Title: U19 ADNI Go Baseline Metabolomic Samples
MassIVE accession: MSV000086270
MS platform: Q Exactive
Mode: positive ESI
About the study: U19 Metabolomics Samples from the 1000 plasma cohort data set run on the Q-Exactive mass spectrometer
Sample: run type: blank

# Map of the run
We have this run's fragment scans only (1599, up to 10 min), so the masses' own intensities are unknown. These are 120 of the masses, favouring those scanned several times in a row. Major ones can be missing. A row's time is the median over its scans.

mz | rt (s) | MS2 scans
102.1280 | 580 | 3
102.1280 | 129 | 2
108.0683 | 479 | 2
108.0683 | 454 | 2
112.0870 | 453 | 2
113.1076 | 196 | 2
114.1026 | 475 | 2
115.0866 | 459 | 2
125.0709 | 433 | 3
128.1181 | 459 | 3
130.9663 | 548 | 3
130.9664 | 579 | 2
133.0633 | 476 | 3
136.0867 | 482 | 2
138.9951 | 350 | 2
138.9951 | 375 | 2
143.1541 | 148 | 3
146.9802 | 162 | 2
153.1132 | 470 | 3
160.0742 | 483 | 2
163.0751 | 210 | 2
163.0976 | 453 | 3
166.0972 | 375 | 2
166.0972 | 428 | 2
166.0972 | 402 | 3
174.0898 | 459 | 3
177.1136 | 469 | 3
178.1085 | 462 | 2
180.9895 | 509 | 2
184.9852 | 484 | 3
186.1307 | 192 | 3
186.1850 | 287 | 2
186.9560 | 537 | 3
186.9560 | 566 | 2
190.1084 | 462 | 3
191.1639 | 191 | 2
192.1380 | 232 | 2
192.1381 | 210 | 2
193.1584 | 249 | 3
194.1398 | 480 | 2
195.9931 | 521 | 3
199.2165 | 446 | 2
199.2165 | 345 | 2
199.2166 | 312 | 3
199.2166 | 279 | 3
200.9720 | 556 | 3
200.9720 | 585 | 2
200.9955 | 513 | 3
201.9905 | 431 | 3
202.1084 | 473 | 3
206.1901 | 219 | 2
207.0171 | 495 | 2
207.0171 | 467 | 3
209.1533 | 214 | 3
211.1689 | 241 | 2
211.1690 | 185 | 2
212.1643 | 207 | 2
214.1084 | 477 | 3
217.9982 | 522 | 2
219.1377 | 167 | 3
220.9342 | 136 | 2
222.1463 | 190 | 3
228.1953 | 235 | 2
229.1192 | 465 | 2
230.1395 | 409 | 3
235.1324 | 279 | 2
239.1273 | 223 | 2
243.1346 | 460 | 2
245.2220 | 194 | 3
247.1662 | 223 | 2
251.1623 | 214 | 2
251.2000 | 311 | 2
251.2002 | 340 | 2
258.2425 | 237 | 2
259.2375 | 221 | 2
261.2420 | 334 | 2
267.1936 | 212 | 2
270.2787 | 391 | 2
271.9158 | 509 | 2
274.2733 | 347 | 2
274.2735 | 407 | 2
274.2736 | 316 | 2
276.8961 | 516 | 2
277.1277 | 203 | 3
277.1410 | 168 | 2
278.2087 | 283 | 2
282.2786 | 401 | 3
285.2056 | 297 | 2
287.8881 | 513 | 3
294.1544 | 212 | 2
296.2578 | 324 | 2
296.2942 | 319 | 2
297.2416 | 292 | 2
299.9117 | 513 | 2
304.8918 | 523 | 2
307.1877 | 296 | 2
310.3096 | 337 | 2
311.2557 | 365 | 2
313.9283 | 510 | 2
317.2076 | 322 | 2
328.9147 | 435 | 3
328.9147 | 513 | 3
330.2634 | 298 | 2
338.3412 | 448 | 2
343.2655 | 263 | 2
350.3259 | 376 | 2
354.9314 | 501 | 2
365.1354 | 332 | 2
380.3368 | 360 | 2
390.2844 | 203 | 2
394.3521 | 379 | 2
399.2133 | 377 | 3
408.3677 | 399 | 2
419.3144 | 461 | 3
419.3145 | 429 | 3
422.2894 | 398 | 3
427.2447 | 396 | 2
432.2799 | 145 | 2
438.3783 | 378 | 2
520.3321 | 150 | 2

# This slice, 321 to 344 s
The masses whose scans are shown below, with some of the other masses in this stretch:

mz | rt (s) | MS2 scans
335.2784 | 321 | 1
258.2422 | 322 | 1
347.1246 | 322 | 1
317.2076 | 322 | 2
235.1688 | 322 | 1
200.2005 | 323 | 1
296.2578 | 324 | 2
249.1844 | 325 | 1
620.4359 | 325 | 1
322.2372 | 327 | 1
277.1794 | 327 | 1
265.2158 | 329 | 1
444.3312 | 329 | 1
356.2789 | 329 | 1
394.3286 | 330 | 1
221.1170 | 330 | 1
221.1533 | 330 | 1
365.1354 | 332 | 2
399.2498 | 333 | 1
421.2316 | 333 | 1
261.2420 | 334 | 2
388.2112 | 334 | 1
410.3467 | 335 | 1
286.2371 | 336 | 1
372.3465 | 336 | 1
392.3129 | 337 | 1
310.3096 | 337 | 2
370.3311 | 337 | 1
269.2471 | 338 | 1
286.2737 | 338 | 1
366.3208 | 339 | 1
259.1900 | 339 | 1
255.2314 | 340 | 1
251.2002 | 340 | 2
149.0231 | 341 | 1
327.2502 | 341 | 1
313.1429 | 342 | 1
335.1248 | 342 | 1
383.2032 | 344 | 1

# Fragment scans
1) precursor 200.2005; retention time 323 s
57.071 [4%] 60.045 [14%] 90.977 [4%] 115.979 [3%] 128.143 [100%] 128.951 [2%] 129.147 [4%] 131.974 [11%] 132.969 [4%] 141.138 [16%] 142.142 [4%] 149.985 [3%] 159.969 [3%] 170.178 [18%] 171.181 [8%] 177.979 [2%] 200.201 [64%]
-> Peaks explained: 128.143 C8H18N+, 60.045 C2H6NO+. Likely formula C12H25NO ([M+H]+, ion C12H26NO+). (p = 0.92)

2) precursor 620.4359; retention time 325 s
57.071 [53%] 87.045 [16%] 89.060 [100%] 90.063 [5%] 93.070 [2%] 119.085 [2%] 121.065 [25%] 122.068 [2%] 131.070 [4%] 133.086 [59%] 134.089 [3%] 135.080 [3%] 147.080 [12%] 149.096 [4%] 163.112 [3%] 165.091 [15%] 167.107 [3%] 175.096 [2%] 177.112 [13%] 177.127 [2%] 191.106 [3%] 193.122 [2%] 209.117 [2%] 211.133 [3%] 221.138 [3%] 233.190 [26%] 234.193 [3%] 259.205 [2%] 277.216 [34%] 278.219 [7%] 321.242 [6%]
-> Assigned product ions: 277.216 C18H29O2+, 233.190 C16H25O+, 133.086 C6H13O3+, 121.065 C8H9O+, 89.060 C4H9O2+, 57.071 C4H9+. Likely formula C32H58O10 ([M+NH4]+, ion C32H62NO10+). (p = 0.98).
Chance of each structure for C32H58O10 [M+NH4]+:
  Igepal CA, CC(C)(C)CC(C)(C)c1ccc(OCCOCCOCCOCCOCCOCCOCCOCCOCCO)cc1: 0.48
  CCCCCCCCc1ccc(OCCOCCOCCOCCOCCOCCOCCOCCOCCO)cc1: 0.10
  something else: 0.42

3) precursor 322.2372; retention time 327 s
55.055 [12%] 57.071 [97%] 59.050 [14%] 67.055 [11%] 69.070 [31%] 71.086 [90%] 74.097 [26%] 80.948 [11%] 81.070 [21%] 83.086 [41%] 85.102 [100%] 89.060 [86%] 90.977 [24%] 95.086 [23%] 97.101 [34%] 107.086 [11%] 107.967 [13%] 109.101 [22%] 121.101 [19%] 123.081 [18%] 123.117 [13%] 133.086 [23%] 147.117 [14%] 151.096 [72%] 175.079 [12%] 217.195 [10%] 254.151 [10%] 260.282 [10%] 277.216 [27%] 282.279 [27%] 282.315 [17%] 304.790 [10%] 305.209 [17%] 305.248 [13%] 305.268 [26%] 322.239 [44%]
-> Peaks explained: 85.102 C6H13+, 71.086 C5H11+, 57.071 C4H9+. The ion is C19H32NO3+. (p = 1.00)

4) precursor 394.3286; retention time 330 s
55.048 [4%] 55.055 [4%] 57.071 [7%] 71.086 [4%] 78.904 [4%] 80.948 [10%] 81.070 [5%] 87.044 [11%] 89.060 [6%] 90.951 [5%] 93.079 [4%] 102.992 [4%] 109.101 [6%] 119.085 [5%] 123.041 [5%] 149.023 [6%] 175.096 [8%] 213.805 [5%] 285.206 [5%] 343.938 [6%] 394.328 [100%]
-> The ion is C22H45NNaO3+. Another ion of the same compound would help confirm this. (p = 0.97)

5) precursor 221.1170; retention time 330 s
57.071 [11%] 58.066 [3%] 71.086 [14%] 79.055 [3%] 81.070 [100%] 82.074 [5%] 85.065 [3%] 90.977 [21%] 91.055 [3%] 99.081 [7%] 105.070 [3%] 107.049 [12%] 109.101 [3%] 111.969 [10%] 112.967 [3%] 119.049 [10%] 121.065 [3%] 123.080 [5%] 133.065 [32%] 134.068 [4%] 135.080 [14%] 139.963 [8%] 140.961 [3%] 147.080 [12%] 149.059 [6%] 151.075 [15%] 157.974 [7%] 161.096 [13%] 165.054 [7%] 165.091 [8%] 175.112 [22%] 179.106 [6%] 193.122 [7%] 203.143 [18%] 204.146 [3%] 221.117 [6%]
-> Assigned ions: 175.112 C12H15O+, 151.075 C9H11O2+, 133.065 C9H9O+, 81.070 C6H9+. Likely formula C13H16O3 ([M+H]+, ion C13H17O3+). (p = 0.92)

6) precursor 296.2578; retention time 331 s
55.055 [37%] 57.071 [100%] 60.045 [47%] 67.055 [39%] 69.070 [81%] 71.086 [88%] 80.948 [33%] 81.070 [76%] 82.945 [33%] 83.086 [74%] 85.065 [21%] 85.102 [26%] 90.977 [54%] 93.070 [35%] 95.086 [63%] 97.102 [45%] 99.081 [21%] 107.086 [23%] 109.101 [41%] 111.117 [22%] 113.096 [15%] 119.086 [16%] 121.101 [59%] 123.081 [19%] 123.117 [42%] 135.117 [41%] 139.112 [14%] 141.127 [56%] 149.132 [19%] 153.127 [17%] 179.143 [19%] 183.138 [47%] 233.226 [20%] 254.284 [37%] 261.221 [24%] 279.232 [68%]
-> The ion is C18H34NO2+. (p = 1.00)

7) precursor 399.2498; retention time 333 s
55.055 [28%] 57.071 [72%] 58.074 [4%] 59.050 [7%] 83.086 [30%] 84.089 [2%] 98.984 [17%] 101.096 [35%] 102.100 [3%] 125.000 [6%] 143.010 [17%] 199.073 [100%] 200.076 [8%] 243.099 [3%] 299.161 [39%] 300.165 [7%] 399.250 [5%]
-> [M+H]+ of C18H39O7P: Tri(butoxyethyl)phosphate, CCCCOCCOP(=O)(OCCOCCCC)OCCOCCCC. (p = 0.97). Likely class: Organic phosphoric acids and derivatives.
Chance of each structure for C18H39O7P [M+H]+:
  Tri(butoxyethyl)phosphate, CCCCOCCOP(=O)(OCCOCCCC)OCCOCCCC: 0.97
  something else: 0.03

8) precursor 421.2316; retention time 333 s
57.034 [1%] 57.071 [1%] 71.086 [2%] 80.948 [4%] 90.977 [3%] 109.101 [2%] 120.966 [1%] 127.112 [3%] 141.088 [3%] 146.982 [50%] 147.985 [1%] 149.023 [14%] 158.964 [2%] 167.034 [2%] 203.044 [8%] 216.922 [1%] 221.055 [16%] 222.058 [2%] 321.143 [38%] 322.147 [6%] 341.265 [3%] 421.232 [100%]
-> Appears at about the same time as scan 7, and together they fit one molecule, C18H39O7P, as [M+H]+ there and [M+Na]+ here. That would make the ion C18H39NaO7P+.
Chance of each structure for C18H39O7P [M+Na]+:
  Tri(butoxyethyl)phosphate, CCCCOCCOP(=O)(OCCOCCCC)OCCOCCCC: 0.17
  something else: 0.83

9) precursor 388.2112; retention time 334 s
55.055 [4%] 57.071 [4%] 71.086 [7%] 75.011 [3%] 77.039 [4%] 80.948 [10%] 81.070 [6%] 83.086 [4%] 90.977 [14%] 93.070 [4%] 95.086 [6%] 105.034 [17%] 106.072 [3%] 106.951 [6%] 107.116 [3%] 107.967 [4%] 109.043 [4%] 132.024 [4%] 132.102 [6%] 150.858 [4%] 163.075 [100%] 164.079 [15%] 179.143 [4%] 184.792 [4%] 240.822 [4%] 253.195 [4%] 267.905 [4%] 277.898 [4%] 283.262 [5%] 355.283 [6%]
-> Fragment formulas: 163.075 C10H11O2+, 105.034 C7H5O+, 81.070 C6H9+, 71.086 C5H11+. The ion is C22H30NO5+. (p = 0.91)

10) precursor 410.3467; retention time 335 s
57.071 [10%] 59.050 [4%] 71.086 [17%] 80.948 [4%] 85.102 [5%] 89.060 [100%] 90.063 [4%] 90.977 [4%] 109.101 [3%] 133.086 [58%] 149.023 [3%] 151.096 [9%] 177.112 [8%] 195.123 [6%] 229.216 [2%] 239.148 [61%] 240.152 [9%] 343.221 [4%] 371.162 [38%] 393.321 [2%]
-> Fragment formulas: 239.148 C10H23O6+, 195.123 C8H19O5+, 151.096 C6H15O4+, 85.102 C6H13+, 71.086 C5H11+, 57.071 C4H9+. Likely formula C21H44O6 ([M+NH4]+, ion C21H48NO6+). (p = 0.95).
Chance of each structure for C21H44O6 [M+NH4]+:
  2-[2-[2-[2-(2-undecoxyethoxy)ethoxy]ethoxy]ethoxy]ethanol, CCCCCCCCCCCOCCOCCOCCOCCOCCO: 0.43
  CCCCCCCCCC(C)OCCOCCOCCOCCOCCO: 0.19
  CCCCCCCCC(CC)OCCOCCOCCOCCOCCO: 0.06
  something else: 0.32

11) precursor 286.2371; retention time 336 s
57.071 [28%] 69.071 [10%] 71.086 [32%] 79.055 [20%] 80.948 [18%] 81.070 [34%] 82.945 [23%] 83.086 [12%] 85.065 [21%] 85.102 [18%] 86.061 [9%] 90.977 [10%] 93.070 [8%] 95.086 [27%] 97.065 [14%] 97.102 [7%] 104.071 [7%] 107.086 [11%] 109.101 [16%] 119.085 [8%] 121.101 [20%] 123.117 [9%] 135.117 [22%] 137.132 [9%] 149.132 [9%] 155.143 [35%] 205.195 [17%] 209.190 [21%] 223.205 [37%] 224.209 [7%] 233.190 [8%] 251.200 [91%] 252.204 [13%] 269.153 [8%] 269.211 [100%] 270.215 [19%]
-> Fragments: 269.211 C16H29O3+, 251.200 C16H27O2+, 223.205 C15H27O+. Likely formula C16H28O3 ([M+NH4]+, ion C16H32NO3+). (p = 0.93)

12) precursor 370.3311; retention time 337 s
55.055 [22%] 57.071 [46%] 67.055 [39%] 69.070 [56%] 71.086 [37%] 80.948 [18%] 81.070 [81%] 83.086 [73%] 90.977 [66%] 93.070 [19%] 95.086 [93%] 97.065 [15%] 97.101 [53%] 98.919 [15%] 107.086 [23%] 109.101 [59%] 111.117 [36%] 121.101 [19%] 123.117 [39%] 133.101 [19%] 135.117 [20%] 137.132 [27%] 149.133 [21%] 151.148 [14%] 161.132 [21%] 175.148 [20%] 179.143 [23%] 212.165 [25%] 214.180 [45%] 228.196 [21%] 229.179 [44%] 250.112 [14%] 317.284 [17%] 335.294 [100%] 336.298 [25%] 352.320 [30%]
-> Fragment formulas: 335.294 C22H39O2+, 95.086 C7H11+. Likely formula C22H43NO3 ([M+H]+, ion C22H44NO3+). (p = 0.78)

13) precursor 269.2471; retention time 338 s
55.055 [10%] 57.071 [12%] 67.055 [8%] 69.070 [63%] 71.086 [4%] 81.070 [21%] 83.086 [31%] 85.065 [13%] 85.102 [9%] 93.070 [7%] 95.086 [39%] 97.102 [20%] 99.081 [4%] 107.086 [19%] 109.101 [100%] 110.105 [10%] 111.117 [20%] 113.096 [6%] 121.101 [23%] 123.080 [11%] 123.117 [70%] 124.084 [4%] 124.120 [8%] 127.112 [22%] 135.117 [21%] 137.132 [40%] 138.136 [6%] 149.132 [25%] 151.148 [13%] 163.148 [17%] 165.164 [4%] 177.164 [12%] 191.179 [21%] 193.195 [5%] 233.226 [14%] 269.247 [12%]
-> Assigned product ions: 123.117 C9H15+, 109.101 C8H13+. The ion is C17H33O2+. (p = 1.00)

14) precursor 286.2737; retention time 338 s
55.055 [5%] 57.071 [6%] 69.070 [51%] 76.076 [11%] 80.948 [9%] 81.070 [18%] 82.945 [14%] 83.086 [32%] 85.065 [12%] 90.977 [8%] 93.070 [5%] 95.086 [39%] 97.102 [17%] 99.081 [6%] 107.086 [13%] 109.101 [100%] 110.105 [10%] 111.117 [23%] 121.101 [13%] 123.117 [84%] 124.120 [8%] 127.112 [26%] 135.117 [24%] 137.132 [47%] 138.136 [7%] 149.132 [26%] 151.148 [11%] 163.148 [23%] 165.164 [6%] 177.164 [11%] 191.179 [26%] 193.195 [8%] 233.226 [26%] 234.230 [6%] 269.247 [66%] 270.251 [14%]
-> Peaks explained: 269.247 C17H33O2+, 123.117 C9H15+, 109.101 C8H13+, 69.070 C5H9+. Likely formula C17H32O2 ([M+NH4]+, ion C17H36NO2+). (p = 0.96)

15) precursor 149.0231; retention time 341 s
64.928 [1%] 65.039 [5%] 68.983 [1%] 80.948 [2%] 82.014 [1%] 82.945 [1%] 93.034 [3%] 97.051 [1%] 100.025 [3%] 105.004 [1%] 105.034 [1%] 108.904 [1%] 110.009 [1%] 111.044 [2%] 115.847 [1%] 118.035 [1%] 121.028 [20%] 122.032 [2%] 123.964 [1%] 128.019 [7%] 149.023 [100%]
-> Assigned product ions: 121.028 C7H5O2+, 93.034 C6H5O+, 65.039 C5H5+. The ion is C8H5O3+. May be an in-source fragment. (p = 1.00)

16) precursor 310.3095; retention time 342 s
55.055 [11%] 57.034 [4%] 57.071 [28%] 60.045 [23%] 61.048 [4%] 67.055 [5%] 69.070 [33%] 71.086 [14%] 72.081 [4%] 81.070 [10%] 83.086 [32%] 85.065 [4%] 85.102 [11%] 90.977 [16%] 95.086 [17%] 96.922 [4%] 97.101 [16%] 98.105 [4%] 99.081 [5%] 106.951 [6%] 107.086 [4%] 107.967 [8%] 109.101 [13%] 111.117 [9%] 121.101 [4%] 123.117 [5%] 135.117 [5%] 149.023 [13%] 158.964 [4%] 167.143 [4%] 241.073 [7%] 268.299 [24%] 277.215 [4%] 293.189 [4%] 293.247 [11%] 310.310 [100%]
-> Peaks explained: 83.086 C6H11+, 69.070 C5H9+, 60.045 C2H6NO+, 57.071 C4H9+. The ion is C20H40NO+. (p = 1.00)

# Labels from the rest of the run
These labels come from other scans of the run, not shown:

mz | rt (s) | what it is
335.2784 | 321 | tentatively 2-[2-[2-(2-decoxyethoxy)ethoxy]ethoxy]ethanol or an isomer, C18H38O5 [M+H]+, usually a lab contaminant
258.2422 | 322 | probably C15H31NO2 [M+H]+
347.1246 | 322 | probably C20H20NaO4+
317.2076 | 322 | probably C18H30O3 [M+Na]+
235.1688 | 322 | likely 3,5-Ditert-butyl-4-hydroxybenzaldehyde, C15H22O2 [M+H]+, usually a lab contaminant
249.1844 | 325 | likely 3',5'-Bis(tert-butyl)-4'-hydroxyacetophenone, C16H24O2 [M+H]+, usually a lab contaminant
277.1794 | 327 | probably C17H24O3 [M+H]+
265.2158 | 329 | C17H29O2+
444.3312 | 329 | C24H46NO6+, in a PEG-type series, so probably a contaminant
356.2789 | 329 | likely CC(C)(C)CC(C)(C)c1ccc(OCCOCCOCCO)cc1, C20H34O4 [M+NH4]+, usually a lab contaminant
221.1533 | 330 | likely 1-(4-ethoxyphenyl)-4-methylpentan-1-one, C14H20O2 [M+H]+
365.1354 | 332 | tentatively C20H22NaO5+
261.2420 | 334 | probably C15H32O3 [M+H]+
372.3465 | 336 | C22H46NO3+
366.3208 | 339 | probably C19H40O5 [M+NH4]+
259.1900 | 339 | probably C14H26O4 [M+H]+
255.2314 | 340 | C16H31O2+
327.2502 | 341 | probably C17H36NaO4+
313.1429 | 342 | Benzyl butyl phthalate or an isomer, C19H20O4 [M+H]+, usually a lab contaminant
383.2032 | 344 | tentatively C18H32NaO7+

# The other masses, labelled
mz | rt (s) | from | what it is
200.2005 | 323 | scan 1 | probably C12H25NO [M+H]+
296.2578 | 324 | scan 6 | C18H34NO2+
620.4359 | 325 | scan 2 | probably C32H58O10 [M+NH4]+, in a PEG-type series, so probably a contaminant
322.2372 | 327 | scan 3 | C19H32NO3+
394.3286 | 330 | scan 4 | probably C22H45NNaO3+
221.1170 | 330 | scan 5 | probably C13H16O3 [M+H]+
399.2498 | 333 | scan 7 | Tri(butoxyethyl)phosphate, C18H39O7P [M+H]+, usually a lab contaminant
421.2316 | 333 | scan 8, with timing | probably [M+Na]+ of the molecule that gives 399.2498 (Tri(butoxyethyl)phosphate), usually a lab contaminant
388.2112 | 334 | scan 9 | C22H30NO5+
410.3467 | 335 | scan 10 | probably C21H44O6 [M+NH4]+
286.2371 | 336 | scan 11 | probably C16H28O3 [M+NH4]+
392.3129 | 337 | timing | probably [M+Na]+ of the molecule that gives 370.3311 (C22H43NO3)
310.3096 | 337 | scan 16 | C20H40NO+
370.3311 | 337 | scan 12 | probably C22H43NO3 [M+H]+
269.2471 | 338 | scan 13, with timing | probably [M+H]+ of the molecule that gives 286.2737 (C17H32O2)
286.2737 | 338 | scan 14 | probably C17H32O2 [M+NH4]+
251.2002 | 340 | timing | probably [M+H-H2O]+ of the molecule that gives 286.2371 (C16H28O3)
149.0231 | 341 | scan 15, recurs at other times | C8H5O3+ (perhaps background, or a peak's tail)
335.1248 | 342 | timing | probably [M+Na]+ of the molecule that gives 313.1429 (Benzyl butyl phthalate or an isomer), usually a lab contaminant

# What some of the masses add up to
- At 333 s, 2 masses probably come from one molecule, Tri(butoxyethyl)phosphate (C18H39O7P), usually a lab contaminant: 399.2498 [M+H]+ and 421.2316 [M+Na]+.
- At 336 s, 2 masses probably come from one molecule, C16H28O3: 286.2371 [M+NH4]+ and 251.2002 [M+H-H2O]+.
- At 337 s, 2 masses probably come from one molecule, C22H43NO3: 370.3311 [M+H]+ and 392.3129 [M+Na]+.
- At 338 s, 2 masses probably come from one molecule, C17H32O2: 286.2737 [M+NH4]+ and 269.2471 [M+H]+.
- At 342 s, 2 masses probably come from one molecule, Benzyl butyl phthalate or an isomer (C19H20O4), usually a lab contaminant: 313.1429 [M+H]+ and 335.1248 [M+Na]+.